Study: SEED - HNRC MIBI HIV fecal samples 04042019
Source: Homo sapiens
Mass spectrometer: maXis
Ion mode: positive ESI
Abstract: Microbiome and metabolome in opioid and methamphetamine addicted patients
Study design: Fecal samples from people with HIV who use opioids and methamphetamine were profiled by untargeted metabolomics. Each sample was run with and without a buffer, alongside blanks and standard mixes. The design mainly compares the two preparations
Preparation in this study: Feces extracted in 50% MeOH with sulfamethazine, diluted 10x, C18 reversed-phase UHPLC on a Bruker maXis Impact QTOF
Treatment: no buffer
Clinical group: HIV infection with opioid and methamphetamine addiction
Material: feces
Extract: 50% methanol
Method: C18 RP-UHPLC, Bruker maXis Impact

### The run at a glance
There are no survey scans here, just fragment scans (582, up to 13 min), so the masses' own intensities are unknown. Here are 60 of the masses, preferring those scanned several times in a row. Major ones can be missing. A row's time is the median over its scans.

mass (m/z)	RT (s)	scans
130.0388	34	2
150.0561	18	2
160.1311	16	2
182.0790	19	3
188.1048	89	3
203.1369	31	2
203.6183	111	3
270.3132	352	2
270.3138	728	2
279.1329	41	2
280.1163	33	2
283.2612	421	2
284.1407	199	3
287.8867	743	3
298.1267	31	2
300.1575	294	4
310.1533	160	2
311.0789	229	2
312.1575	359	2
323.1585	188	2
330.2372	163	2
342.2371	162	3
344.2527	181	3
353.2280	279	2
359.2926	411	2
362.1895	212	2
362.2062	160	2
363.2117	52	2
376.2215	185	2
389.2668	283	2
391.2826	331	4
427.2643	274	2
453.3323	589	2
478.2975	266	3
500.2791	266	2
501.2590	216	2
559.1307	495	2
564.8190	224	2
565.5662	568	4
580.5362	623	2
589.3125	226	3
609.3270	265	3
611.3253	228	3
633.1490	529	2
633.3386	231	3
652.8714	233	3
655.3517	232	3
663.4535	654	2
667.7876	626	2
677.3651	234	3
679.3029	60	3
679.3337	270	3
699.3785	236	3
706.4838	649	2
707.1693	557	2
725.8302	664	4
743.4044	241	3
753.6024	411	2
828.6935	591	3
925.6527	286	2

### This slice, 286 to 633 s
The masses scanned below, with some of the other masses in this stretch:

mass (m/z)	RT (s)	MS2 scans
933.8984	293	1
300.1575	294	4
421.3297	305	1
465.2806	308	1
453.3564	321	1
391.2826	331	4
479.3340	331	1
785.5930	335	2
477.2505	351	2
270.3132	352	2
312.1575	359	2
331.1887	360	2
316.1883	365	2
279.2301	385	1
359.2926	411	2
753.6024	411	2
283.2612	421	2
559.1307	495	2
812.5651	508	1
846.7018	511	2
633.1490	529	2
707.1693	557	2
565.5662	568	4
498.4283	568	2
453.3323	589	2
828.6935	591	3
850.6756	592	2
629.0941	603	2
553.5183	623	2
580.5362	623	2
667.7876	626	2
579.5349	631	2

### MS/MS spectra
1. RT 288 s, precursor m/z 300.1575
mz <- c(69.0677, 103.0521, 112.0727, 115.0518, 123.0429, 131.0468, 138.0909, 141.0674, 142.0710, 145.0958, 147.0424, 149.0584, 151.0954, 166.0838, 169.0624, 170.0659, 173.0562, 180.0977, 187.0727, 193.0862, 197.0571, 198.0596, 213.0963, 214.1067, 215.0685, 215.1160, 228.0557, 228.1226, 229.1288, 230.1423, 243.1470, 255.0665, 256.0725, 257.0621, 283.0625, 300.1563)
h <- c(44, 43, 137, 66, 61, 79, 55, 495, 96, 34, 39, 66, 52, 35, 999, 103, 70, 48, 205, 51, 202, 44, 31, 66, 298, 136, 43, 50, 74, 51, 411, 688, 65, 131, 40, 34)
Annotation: Tentative composition C18H22NO3+. This scan alone may not settle the call.
Peak assignments: 300.1563: precursor | 215.0685: C13H11O3+ (loss of C5H11N) | 197.0571: C13H9O2+ (loss of C5H13NO) | 187.0727: C12H11O2+ (loss of C6H11NO) | 169.0624: C12H9O+ (loss of C6H13NO2) | 149.0584: C9H9O2+ (loss of C9H13NO) | 141.0674: C11H9+ (loss of C7H13NO3) | 131.0468: C9H7O+ (loss of C9H15NO2) | 123.0429: C7H7O2+ (loss of C11H15NO) | 103.0521: C8H7+ (loss of C10H15NO3)

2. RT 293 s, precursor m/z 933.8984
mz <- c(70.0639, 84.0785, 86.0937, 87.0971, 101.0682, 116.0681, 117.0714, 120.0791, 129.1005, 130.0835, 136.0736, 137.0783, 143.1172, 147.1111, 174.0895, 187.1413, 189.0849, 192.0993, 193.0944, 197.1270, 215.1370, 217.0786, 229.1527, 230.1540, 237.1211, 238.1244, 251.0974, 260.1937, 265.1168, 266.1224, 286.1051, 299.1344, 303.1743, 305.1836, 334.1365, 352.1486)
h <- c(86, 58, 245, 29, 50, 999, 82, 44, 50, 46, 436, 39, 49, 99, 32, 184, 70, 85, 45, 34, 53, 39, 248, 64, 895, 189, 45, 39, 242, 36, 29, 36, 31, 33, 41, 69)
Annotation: Fragments with one fitting formula: 147.1111 C6H15N2O2+, 70.0639 C4H8N+.

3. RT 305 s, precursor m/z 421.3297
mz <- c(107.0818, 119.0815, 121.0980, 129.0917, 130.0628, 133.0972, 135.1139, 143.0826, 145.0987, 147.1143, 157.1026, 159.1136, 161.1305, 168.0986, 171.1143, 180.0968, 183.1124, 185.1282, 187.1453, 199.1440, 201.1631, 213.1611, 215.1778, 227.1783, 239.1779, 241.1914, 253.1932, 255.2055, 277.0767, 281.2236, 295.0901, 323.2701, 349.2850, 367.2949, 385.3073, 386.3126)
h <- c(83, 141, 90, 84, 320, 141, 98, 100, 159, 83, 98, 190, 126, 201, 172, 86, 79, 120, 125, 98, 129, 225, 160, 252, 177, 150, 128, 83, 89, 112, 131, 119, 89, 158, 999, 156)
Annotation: The ion is C26H45O4+.

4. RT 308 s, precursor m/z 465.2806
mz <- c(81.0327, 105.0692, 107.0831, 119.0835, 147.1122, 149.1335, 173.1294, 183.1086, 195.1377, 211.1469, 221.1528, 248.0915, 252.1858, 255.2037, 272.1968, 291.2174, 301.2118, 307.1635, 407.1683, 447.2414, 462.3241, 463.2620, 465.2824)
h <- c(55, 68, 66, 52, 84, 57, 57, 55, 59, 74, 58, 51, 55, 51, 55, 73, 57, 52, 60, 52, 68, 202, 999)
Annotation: Fragments with one fitting formula: 119.0835 C9H11+, 105.0692 C8H9+, 81.0327 C5H5O+.

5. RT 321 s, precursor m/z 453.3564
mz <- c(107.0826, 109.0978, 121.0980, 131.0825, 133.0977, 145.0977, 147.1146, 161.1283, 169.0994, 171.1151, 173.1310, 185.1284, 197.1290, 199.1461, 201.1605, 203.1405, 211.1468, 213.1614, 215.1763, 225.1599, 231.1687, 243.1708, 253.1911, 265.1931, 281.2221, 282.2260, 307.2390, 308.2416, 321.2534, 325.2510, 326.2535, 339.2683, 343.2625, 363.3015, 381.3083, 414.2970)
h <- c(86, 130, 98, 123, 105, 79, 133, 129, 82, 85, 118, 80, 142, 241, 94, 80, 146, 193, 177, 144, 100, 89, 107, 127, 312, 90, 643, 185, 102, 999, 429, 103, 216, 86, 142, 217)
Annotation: Tentative composition C27H49O5+. This scan alone may not settle the call. Much of the strong signal is not assigned to this ion.

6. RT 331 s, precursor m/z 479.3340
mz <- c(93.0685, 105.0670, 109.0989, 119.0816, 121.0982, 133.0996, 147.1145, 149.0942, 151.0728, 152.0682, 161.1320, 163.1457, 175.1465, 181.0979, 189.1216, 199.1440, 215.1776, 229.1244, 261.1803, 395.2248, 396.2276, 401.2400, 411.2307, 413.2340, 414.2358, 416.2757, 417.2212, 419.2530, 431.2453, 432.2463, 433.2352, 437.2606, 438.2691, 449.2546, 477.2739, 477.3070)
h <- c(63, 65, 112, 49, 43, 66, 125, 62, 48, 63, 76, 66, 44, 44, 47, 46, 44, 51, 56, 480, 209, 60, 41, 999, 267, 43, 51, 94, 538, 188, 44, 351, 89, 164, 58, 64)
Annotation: Fragments with one fitting formula: 163.1457 C12H19+, 147.1145 C11H15+, 133.0996 C10H13+, 93.0685 C7H9+.

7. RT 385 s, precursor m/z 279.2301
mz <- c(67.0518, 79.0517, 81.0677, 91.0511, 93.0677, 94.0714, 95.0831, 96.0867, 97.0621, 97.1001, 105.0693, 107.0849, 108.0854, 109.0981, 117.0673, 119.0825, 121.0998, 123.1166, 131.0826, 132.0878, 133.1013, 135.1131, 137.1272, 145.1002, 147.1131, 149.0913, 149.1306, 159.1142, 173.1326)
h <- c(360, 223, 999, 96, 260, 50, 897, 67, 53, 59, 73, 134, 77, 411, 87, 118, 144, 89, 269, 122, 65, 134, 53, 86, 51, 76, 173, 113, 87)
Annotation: Tentative composition C18H31O2+. This scan alone may not settle the call. Much of the strong signal is not assigned to this ion.

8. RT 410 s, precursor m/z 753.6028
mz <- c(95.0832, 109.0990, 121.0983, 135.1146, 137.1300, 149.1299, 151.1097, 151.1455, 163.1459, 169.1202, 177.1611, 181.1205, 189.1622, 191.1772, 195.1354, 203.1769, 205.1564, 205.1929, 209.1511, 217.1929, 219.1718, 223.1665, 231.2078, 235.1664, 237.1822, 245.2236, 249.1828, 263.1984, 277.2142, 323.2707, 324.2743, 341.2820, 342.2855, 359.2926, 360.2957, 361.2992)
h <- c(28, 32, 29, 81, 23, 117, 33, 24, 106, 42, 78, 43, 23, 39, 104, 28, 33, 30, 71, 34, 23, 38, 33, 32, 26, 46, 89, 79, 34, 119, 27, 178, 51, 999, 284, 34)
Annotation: The ion is C48H81O6+.

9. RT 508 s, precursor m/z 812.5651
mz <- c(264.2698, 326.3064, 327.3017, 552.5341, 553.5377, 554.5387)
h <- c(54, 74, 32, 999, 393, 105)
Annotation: Ion C41H83NO12P+, likely [M+H]+ of C41H82NO12P; structure open.

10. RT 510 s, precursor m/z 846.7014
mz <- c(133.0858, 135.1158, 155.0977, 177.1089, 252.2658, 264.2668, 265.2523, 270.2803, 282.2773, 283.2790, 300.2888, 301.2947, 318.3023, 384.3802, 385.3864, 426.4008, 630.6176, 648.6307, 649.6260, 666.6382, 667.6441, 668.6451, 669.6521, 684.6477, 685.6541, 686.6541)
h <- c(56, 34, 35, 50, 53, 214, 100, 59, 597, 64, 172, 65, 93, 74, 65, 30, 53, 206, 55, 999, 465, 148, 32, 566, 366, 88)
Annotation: Tentative composition C48H96NO10+. The call may need more than this one scan.

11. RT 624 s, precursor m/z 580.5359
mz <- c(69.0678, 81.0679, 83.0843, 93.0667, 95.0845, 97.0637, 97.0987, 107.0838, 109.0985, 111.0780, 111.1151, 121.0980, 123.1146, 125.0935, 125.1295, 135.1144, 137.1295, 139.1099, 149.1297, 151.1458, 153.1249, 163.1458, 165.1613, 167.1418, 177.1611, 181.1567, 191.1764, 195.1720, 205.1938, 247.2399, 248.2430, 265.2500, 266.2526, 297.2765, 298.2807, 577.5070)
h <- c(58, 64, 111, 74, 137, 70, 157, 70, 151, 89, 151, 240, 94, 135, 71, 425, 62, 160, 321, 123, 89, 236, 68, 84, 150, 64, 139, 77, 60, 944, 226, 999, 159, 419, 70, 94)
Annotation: Fragments with one fitting formula: 167.1418 C11H19O+, 165.1613 C12H21+, 163.1458 C12H19+, 151.1458 C11H19+, 135.1144 C10H15+, 123.1146 C9H15+, 111.1151 C8H15+, 107.0838 C8H11+, 95.0845 C7H11+, 83.0843 C6H11+.

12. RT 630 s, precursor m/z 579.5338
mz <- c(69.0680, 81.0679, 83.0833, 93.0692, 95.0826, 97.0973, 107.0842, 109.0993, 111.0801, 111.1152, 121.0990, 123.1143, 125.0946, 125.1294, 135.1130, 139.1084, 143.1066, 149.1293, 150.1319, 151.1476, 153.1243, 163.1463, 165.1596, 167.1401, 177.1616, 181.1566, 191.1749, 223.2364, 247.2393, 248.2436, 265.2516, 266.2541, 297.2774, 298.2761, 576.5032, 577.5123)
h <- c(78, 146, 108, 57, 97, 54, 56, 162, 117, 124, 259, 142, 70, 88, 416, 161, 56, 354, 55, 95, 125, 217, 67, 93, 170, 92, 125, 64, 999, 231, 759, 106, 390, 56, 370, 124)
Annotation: Fragments with one fitting formula: 163.1463 C12H19+, 121.0990 C9H13+, 111.1152 C8H15+, 111.0801 C7H11O+, 109.0993 C8H13+, 107.0842 C8H11+, 93.0692 C7H9+.

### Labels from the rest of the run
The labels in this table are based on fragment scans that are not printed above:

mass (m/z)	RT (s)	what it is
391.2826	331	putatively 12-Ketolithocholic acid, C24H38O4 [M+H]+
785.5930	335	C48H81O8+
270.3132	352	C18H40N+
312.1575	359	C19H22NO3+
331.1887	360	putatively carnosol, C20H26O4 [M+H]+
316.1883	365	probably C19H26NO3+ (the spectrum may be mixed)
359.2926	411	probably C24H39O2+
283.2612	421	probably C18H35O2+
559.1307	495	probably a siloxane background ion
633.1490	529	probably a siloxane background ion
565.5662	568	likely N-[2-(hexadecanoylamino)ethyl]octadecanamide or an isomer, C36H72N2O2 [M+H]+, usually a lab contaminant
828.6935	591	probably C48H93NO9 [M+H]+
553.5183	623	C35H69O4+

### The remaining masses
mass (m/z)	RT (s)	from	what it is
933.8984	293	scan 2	unknown
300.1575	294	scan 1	tentatively C18H22NO3+
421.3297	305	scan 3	probably C26H45O4+
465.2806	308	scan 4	unknown
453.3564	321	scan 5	tentatively C27H49O5+ (the spectrum may be mixed)
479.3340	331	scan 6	unknown
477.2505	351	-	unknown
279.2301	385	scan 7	tentatively C18H31O2+ (the spectrum may be mixed)
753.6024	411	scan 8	probably C48H81O6+
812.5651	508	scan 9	probably C41H82NO12P [M+H]+
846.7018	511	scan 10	tentatively C48H96NO10+
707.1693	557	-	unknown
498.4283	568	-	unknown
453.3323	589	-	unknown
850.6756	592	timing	probably [M+Na]+ of the molecule that gives 828.6935 (C48H93NO9)
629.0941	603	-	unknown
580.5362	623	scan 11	unknown
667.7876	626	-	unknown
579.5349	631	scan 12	unknown

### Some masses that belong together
- At 591 s, 2 masses probably come from one molecule, C48H93NO9: 828.6935 [M+H]+ and 850.6756 [M+Na]+.